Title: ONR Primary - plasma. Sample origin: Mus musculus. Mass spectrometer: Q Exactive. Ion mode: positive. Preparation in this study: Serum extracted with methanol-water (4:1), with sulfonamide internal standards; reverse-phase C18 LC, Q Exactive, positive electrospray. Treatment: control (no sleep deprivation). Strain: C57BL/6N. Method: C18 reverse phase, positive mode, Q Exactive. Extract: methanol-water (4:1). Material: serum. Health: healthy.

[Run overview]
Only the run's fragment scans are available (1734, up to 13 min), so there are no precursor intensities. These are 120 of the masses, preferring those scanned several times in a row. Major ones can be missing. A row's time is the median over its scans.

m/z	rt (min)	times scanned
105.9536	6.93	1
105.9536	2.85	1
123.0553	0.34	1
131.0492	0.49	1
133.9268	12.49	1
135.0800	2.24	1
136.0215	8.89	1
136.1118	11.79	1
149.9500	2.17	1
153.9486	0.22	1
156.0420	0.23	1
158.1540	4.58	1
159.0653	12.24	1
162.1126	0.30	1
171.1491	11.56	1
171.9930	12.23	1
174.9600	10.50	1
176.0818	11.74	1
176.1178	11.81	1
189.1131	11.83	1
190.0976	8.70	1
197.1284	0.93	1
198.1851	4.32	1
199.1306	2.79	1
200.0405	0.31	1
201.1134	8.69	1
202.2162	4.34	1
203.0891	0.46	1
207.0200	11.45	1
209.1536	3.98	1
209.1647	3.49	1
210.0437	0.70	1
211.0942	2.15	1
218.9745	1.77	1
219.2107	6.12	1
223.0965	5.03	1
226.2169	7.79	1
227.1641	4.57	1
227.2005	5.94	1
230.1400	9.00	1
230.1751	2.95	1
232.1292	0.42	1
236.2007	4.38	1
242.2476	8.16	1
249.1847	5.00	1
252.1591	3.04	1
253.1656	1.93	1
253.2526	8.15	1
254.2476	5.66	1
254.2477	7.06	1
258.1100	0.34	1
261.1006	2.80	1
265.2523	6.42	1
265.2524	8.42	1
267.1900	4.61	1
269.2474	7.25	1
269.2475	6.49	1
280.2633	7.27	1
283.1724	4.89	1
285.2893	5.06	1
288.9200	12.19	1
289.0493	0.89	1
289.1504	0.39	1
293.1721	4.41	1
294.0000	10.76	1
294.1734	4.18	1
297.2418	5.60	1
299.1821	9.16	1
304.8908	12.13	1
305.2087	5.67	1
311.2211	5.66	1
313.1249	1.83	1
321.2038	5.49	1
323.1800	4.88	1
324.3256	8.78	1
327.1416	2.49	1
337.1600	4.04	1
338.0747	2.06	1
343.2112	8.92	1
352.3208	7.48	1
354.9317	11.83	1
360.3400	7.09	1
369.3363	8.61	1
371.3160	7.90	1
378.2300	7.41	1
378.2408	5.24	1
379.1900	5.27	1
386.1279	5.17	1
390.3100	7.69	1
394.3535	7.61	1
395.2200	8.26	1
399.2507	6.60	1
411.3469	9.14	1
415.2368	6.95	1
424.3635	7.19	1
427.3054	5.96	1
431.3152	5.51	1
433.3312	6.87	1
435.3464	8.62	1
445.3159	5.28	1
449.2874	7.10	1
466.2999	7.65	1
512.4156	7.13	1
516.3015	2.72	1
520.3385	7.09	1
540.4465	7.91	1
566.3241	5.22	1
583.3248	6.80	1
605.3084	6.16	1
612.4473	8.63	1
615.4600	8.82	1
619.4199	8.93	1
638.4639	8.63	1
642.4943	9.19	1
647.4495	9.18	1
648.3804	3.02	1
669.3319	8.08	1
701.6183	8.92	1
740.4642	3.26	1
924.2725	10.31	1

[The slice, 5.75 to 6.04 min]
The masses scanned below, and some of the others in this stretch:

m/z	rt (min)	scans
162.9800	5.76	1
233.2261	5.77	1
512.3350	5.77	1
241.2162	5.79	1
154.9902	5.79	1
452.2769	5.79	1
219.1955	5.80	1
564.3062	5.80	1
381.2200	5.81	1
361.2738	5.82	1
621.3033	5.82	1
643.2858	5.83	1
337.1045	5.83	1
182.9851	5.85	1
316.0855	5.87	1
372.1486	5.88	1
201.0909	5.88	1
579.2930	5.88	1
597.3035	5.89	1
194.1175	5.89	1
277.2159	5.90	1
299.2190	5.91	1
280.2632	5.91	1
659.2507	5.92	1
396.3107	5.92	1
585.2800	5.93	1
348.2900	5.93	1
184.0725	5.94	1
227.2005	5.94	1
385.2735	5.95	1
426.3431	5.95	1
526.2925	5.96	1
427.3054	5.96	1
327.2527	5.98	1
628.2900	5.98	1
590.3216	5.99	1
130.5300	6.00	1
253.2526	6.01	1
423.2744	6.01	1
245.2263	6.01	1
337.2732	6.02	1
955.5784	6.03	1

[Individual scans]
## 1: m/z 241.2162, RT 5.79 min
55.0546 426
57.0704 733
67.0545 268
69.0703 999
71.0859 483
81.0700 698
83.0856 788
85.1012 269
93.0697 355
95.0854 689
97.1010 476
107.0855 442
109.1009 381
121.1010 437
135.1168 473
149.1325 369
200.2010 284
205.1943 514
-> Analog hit: 16-hydroxypalmitic acid | O=C(O)CCCCCCCCCCCCCCCO | [M+H-H2O]+ | delta -14.0157 | -CH2. That gives C15H29O2+.
Assigned peaks:
m/z 55.0546 C4H7+
m/z 57.0704 C4H9+
m/z 67.0545 C5H7+
m/z 69.0703 C5H9+
m/z 71.0859 C5H11+
m/z 81.0700 C6H9+
m/z 83.0856 C6H11+
m/z 85.1012 C6H13+
m/z 93.0697 C7H9+
m/z 95.0854 C7H11+
m/z 97.1010 C7H13+
m/z 107.0855 C8H11+
m/z 109.1009 C8H13+
m/z 121.1010 C9H13+
m/z 205.1943 C15H25+

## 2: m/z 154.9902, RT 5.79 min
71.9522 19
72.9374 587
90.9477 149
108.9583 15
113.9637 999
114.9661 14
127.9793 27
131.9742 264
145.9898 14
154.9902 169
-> Reads as inorganic or metal-containing ion. (p = 0.80)

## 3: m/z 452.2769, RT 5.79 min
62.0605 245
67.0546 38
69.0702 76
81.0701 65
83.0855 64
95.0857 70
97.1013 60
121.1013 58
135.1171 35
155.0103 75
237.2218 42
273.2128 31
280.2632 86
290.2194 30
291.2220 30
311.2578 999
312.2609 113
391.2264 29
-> [M+H]+ of LPE 16:1, C21H42NO7P (rule-based lipid annotation).
Assigned peaks:
m/z 62.0605 C2H8NO+
m/z 69.0702 C5H9+
m/z 81.0701 C6H9+
m/z 83.0855 C6H11+
m/z 95.0857 C7H11+
m/z 97.1013 C7H13+
m/z 121.1013 C9H13+
m/z 155.0103 C3H8O5P+
m/z 237.2218 C16H29O+
m/z 280.2632 C18H34NO+
m/z 311.2578 C19H35O3+

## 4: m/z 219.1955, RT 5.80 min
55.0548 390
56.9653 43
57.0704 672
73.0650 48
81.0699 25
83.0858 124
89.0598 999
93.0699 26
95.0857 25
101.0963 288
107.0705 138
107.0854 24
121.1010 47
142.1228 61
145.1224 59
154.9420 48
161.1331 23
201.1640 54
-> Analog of Tetraethyleneglycol monobutyl ether (CCCCOCCOCCOCCOCCO); mass difference -31.9898, -O2. So [M+H]+ of C12H26O3. Treat the relationship as a lead only.
Assigned peaks:
m/z 55.0548 C4H7+
m/z 57.0704 C4H9+
m/z 73.0650 C4H9O+
m/z 83.0858 C6H11+
m/z 101.0963 C6H13O+
m/z 107.0705 C4H11O3+
m/z 145.1224 C8H17O2+

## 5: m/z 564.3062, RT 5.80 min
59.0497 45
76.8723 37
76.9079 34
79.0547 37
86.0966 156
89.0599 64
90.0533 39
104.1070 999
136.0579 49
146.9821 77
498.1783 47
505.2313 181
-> Tentatively the lipid LPC 20:5 (C28H48NO7P, [M+Na]+). (p = 0.66).
Assigned peaks:
m/z 59.0497 C3H7O+
m/z 86.0966 C5H12N+
m/z 104.1070 C5H14NO+
m/z 146.9821 C2H5NaO4P+
m/z 505.2313 C25H39NaO7P+

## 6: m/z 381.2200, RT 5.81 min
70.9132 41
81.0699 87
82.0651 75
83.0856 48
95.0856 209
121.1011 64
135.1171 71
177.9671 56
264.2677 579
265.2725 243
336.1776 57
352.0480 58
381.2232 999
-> Low-mass fragments fit 135.1171 C10H15+, 121.1011 C9H13+, 95.0856 C7H11+, 83.0856 C6H11+, 82.0651 C5H8N+, 81.0699 C6H9+. Formula: undetermined. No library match.

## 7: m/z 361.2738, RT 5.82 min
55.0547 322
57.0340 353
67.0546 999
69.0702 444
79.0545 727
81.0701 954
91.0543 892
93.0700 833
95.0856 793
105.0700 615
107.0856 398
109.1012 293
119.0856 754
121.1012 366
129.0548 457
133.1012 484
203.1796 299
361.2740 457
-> Ion formula C23H37O3+; adduct and structure open. (p = 1.00).
Assigned peaks:
m/z 55.0547 C4H7+
m/z 57.0340 C3H5O+
m/z 67.0546 C5H7+
m/z 69.0702 C5H9+
m/z 79.0545 C6H7+
m/z 81.0701 C6H9+
m/z 91.0543 C7H7+
m/z 93.0700 C7H9+
m/z 95.0856 C7H11+
m/z 105.0700 C8H9+
m/z 107.0856 C8H11+
m/z 109.1012 C8H13+
m/z 119.0856 C9H11+
m/z 121.1012 C9H13+
m/z 129.0548 C6H9O3+
m/z 133.1012 C10H13+
m/z 203.1796 C15H23+
m/z 361.2740 C23H37O3+ precursor

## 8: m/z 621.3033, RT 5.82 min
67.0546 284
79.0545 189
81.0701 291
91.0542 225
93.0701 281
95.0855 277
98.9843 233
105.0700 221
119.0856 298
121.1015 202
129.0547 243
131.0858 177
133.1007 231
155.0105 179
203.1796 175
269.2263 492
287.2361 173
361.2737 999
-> Tentatively the lipid LPI 20:4 (C29H49O12P, [M+H]+). (p = 0.64).
Assigned peaks:
m/z 67.0546 C5H7+
m/z 79.0545 C6H7+
m/z 81.0701 C6H9+
m/z 91.0542 C7H7+
m/z 93.0701 C7H9+
m/z 95.0855 C7H11+
m/z 98.9843 H4O4P+
m/z 105.0700 C8H9+
m/z 119.0856 C9H11+
m/z 121.1015 C9H13+
m/z 129.0547 C6H9O3+
m/z 131.0858 C10H11+
m/z 133.1007 C10H13+
m/z 155.0105 C3H8O5P+
m/z 203.1796 C15H23+
m/z 269.2263 C20H29+
m/z 287.2361 C20H31O+
m/z 361.2737 C23H37O3+

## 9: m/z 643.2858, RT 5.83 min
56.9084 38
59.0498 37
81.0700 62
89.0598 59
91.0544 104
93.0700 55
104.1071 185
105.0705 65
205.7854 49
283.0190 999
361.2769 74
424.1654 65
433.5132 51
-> Comes out with scan 8, and the two masses fit one molecule, C29H49O12P, as [M+H]+ there and [M+Na]+ here. Tentatively the lipid LPI 20:4 (C29H49O12P, [M+Na]+). This ion alone may not settle the call. (p = 0.65).
Assigned peaks:
m/z 81.0700 C6H9+
m/z 89.0598 C4H9O2+
m/z 91.0544 C7H7+
m/z 93.0700 C7H9+
m/z 105.0705 C8H9+
m/z 283.0190 C6H13NaO9P+

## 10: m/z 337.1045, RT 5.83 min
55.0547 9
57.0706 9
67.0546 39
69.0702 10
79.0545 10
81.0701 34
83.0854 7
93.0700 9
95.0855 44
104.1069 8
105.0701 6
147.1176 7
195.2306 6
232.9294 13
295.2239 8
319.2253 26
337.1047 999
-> Best ion formula, uncertain: C18H18NaO5+. (p = 0.77).
Assigned peaks:
m/z 55.0547 C4H7+
m/z 57.0706 C4H9+
m/z 67.0546 C5H7+
m/z 69.0702 C5H9+
m/z 79.0545 C6H7+
m/z 81.0701 C6H9+
m/z 83.0854 C6H11+
m/z 93.0700 C7H9+
m/z 95.0855 C7H11+
m/z 105.0701 C8H9+
m/z 147.1176 C11H15+
m/z 337.1047 C18H18NaO5+ precursor

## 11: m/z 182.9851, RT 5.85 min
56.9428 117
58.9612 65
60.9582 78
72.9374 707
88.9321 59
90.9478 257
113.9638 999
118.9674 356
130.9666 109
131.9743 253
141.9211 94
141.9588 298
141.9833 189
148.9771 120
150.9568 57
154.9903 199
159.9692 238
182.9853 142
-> Reads as inorganic or metal-containing ion. (p = 0.80)

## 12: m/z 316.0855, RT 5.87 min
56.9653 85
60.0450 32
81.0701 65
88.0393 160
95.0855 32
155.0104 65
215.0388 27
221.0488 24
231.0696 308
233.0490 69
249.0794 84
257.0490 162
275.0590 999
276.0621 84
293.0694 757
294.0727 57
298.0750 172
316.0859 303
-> Losses from the precursor: H2O to 298.0750. Low-mass fragments fit 88.0393 C3H6NO2+, 81.0701 C6H9+. Formula: undetermined. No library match.

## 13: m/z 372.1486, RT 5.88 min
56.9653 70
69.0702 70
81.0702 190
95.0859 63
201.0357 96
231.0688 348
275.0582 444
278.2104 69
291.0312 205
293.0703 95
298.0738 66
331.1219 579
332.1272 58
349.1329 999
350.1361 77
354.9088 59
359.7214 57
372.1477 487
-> Low-mass fragments fit 95.0859 C7H11+, 81.0702 C6H9+, 69.0702 C5H9+. Formula: undetermined. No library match.

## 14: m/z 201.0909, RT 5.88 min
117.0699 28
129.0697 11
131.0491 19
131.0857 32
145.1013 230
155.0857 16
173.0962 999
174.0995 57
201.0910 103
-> Ion formula C13H13O2+; adduct and structure open. (p = 0.99).
Assigned peaks:
m/z 145.1013 C11H13+
m/z 173.0962 C12H13O+
m/z 201.0910 C13H13O2+ precursor

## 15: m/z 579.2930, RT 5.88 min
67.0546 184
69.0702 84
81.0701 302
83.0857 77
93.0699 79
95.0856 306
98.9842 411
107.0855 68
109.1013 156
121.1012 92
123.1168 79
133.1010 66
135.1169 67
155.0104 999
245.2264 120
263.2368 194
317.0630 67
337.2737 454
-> Best ion formula, uncertain: C27H48O11P+. (p = 0.81). Class: Glycerophospholipids.
Assigned peaks:
m/z 67.0546 C5H7+
m/z 69.0702 C5H9+
m/z 81.0701 C6H9+
m/z 83.0857 C6H11+
m/z 93.0699 C7H9+
m/z 95.0856 C7H11+
m/z 98.9842 H4O4P+
m/z 107.0855 C8H11+
m/z 109.1013 C8H13+
m/z 121.1012 C9H13+
m/z 123.1168 C9H15+
m/z 133.1010 C10H13+
m/z 135.1169 C10H15+
m/z 155.0104 C3H8O5P+
m/z 245.2264 C18H29+
m/z 263.2368 C18H31O+
m/z 317.0630 C9H18O10P+
m/z 337.2737 C21H37O3+

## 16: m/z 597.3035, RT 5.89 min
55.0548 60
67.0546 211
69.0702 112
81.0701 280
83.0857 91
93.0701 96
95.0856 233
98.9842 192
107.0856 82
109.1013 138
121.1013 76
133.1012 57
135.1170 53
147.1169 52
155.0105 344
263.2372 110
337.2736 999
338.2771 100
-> Tentatively the lipid LPI 18:2 (C27H49O12P, [M+H]+). (p = 0.63).
Assigned peaks:
m/z 55.0548 C4H7+
m/z 67.0546 C5H7+
m/z 69.0702 C5H9+
m/z 81.0701 C6H9+
m/z 83.0857 C6H11+
m/z 93.0701 C7H9+
m/z 95.0856 C7H11+
m/z 98.9842 H4O4P+
m/z 107.0856 C8H11+
m/z 109.1013 C8H13+
m/z 121.1013 C9H13+
m/z 133.1012 C10H13+
m/z 135.1170 C10H15+
m/z 147.1169 C11H15+
m/z 155.0105 C3H8O5P+
m/z 263.2372 C18H31O+
m/z 337.2736 C21H37O3+

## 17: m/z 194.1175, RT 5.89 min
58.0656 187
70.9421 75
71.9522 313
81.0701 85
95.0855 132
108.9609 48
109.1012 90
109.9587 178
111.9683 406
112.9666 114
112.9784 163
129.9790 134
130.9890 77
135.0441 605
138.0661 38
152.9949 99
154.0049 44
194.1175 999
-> Ion C11H16NO2+, likely [M]+ of C11H16NO2; structure open.

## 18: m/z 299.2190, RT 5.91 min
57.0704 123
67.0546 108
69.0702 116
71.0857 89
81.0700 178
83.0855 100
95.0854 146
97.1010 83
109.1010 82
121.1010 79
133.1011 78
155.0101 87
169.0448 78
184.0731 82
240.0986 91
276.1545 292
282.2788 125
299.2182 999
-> Low-mass fragments fit 97.1010 C7H13+, 95.0854 C7H11+, 83.0855 C6H11+, 81.0700 C6H9+, 71.0857 C5H11+, 69.0702 C5H9+, 67.0546 C5H7+, 57.0704 C4H9+. Formula: undetermined. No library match.

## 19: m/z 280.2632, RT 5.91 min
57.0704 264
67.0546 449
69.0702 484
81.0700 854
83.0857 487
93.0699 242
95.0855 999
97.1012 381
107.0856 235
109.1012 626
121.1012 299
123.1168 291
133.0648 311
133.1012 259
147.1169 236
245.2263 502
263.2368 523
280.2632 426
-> Ion formula C18H34NO+; adduct and structure open. (p = 1.00). Class: Fatty Acyls.
Assigned peaks:
m/z 57.0704 C4H9+
m/z 67.0546 C5H7+
m/z 69.0702 C5H9+
m/z 81.0700 C6H9+
m/z 83.0857 C6H11+
m/z 93.0699 C7H9+
m/z 95.0855 C7H11+
m/z 97.1012 C7H13+
m/z 107.0856 C8H11+
m/z 109.1012 C8H13+
m/z 121.1012 C9H13+
m/z 123.1168 C9H15+
m/z 133.1012 C10H13+
m/z 147.1169 C11H15+
m/z 245.2263 C18H29+
m/z 263.2368 C18H31O+
m/z 280.2632 C18H34NO+ precursor

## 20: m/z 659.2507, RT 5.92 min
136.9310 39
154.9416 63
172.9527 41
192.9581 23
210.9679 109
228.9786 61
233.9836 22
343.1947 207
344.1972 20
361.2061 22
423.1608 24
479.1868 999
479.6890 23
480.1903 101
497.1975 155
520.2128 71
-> Losses from the precursor: C6H10O5 to 497.1975, C6H12O6 to 479.1868. Ranked ion formulas (unconfirmed): C32H46NaO9P2+, score 0.13. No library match.

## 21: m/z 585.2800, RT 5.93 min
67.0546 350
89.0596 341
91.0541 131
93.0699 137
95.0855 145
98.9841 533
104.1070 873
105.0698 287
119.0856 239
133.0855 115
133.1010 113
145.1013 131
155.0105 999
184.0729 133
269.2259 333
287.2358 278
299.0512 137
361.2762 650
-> Likely the lipid LPI 20:4 (C29H49O12P, [M+H-2H2O]+). (p = 0.70).
Assigned peaks:
m/z 67.0546 C5H7+
m/z 89.0596 C4H9O2+
m/z 91.0541 C7H7+
m/z 93.0699 C7H9+
m/z 95.0855 C7H11+
m/z 98.9841 H4O4P+
m/z 105.0698 C8H9+
m/z 119.0856 C9H11+
m/z 133.0855 C6H13O3+
m/z 133.1010 C10H13+
m/z 145.1013 C11H13+
m/z 155.0105 C3H8O5P+
m/z 269.2259 C20H29+

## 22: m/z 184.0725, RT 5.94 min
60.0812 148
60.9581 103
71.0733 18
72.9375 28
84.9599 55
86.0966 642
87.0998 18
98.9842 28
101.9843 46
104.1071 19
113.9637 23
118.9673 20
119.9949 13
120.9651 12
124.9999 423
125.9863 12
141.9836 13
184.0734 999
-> Best ion formula, uncertain: C5H15NO4P+. (p = 0.85).
Assigned peaks:
m/z 60.0812 C3H10N+
m/z 86.0966 C5H12N+
m/z 98.9842 H4O4P+
m/z 124.9999 C2H6O4P+
m/z 184.0734 C5H15NO4P+ precursor

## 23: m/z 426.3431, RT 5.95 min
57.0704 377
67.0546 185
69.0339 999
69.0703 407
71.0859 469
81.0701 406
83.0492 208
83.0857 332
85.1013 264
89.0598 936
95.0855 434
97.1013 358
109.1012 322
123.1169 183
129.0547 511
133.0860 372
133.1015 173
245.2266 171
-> Tentatively CCCCCCCCCOCCOCCOCCOCCOCCOCCO or a related isomer (C21H44O7, [M+NH4]+). (p = 0.52).
Assigned peaks:
m/z 57.0704 C4H9+
m/z 67.0546 C5H7+
m/z 69.0339 C4H5O+
m/z 69.0703 C5H9+
m/z 71.0859 C5H11+
m/z 81.0701 C6H9+
m/z 83.0492 C5H7O+
m/z 83.0857 C6H11+
m/z 85.1013 C6H13+
m/z 89.0598 C4H9O2+
m/z 95.0855 C7H11+
m/z 97.1013 C7H13+
m/z 109.1012 C8H13+
m/z 123.1169 C9H15+
m/z 129.0547 C6H9O3+
m/z 133.0860 C6H13O3+
m/z 133.1015 C10H13+
Candidates for C21H44O7 [M+NH4]+, with the chance of each:
0.41 CCCCCCCCCOCCOCCOCCOCCOCCOCCO
0.03 CCC(C)CCCCCOCCOCCOCCOCCOCCOCCO (in silico)
0.56 something else

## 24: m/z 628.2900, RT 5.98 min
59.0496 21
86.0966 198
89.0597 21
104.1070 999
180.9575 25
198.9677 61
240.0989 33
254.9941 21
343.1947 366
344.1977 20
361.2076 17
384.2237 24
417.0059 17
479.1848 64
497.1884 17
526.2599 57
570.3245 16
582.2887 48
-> Low-mass fragments fit 104.1070 C5H14NO+, 86.0966 C5H12N+. Formula: undetermined. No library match.

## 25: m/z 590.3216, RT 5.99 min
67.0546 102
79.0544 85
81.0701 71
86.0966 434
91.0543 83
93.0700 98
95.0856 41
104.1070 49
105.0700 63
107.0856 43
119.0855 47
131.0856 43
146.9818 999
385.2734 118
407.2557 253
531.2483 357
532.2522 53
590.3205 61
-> Tentatively the lipid LPC 22:6 (C30H50NO7P, [M+Na]+). (p = 0.60).
Assigned peaks:
m/z 67.0546 C5H7+
m/z 79.0544 C6H7+
m/z 81.0701 C6H9+
m/z 86.0966 C5H12N+
m/z 91.0543 C7H7+
m/z 93.0700 C7H9+
m/z 95.0856 C7H11+
m/z 104.1070 C5H14NO+
m/z 105.0700 C8H9+
m/z 107.0856 C8H11+
m/z 119.0855 C9H11+
m/z 131.0856 C10H11+
m/z 146.9818 C2H5NaO4P+
m/z 385.2734 C25H37O3+
m/z 531.2483 C27H41NaO7P+
m/z 590.3205 C30H50NNaO7P+ precursor

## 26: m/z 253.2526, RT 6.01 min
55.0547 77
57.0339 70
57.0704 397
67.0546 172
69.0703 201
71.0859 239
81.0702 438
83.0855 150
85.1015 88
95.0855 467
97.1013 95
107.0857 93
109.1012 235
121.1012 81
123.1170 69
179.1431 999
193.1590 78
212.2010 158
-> Ion formula C17H33O+; adduct and structure open. (p = 0.98).
Assigned peaks:
m/z 55.0547 C4H7+
m/z 57.0339 C3H5O+
m/z 57.0704 C4H9+
m/z 67.0546 C5H7+
m/z 69.0703 C5H9+
m/z 71.0859 C5H11+
m/z 81.0702 C6H9+
m/z 83.0855 C6H11+
m/z 85.1015 C6H13+
m/z 95.0855 C7H11+
m/z 97.1013 C7H13+
m/z 107.0857 C8H11+
m/z 109.1012 C8H13+
m/z 121.1012 C9H13+
m/z 123.1170 C9H15+
Candidates for C17H34O2 [M+H-H2O]+, with the chance of each:
0.15 4-hydroxyheptadecan-6-one, CCCCCCCCCCCC(=O)CC(O)CCC
0.03 FA 17:0, CCCCCCCCCCCCCCCCC(=O)O
0.03 1-hydroxyheptadecan-4-one, CCCCCCCCCCCCCC(=O)CCCO
0.79 something else

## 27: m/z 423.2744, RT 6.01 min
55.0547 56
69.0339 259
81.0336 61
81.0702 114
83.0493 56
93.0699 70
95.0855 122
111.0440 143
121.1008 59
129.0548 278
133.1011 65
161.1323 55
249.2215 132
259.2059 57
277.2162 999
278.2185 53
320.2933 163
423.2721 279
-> Best ion formula, uncertain: C24H39O6+. (p = 0.88).
Assigned peaks:
m/z 55.0547 C4H7+
m/z 69.0339 C4H5O+
m/z 81.0336 C5H5O+
m/z 81.0702 C6H9+
m/z 83.0493 C5H7O+
m/z 93.0699 C7H9+
m/z 95.0855 C7H11+
m/z 111.0440 C6H7O2+
m/z 121.1008 C9H13+
m/z 129.0548 C6H9O3+
m/z 133.1011 C10H13+
m/z 161.1323 C12H17+
m/z 249.2215 C17H29O+
m/z 259.2059 C18H27O+
m/z 277.2162 C18H29O2+
m/z 423.2721 C24H39O6+ precursor

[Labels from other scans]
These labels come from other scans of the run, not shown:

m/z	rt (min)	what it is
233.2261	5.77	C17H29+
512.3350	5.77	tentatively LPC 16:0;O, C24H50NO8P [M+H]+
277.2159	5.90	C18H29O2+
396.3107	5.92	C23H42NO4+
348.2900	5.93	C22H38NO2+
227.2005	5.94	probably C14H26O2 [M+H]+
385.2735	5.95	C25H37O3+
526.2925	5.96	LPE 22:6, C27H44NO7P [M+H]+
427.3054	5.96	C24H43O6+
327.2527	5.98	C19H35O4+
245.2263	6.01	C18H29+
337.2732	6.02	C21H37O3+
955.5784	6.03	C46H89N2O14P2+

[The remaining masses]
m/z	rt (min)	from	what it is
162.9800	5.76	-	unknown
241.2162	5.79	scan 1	C15H29O2+
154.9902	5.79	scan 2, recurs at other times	probably an inorganic or metal-containing ion (perhaps background, or a peak's tail)
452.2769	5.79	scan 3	LPE 16:1, C21H42NO7P [M+H]+
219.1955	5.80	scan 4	probably C12H26O3 [M+H]+
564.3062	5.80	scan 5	tentatively LPC 20:5, C28H48NO7P [M+Na]+
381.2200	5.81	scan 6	unknown
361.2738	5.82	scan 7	C23H37O3+
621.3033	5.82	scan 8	tentatively LPI 20:4, C29H49O12P [M+H]+
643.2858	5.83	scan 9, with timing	probably [M+Na]+ of the molecule that gives 621.3033 (tentatively LPI 20:4)
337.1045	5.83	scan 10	tentatively C18H18NaO5+
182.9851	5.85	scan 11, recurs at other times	probably an inorganic or metal-containing ion (perhaps background, or a peak's tail)
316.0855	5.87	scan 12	unknown
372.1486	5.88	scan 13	unknown
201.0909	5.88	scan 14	C13H13O2+
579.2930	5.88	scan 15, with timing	probably [M+H-H2O]+ of the molecule that gives 597.3035 (tentatively LPI 18:2)
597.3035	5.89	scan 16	tentatively LPI 18:2, C27H49O12P [M+H]+
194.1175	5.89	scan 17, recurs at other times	probably C11H16NO2 [M]+ (perhaps background, or a peak's tail)
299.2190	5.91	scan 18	unknown
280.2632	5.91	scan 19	C18H34NO+
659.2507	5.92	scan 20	unknown
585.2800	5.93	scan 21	likely LPI 20:4, C29H49O12P [M+H-2H2O]+
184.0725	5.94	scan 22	tentatively C5H15NO4P+
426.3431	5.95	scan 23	tentatively CCCCCCCCCOCCOCCOCCOCCOCCOCCO or an isomer, C21H44O7 [M+NH4]+, usually a lab contaminant
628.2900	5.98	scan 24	unknown
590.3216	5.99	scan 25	tentatively LPC 22:6, C30H50NO7P [M+Na]+
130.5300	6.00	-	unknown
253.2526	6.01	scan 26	C17H33O+
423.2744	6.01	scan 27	tentatively C24H39O6+

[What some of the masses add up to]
- At 5.82 min, 2 masses probably come from one molecule, tentatively LPI 20:4 (C29H49O12P): 621.3033 [M+H]+ and 643.2858 [M+Na]+.
- At 5.89 min, 2 masses probably come from one molecule, tentatively LPI 18:2 (C27H49O12P): 597.3035 [M+H]+ and 579.2930 [M+H-H2O]+.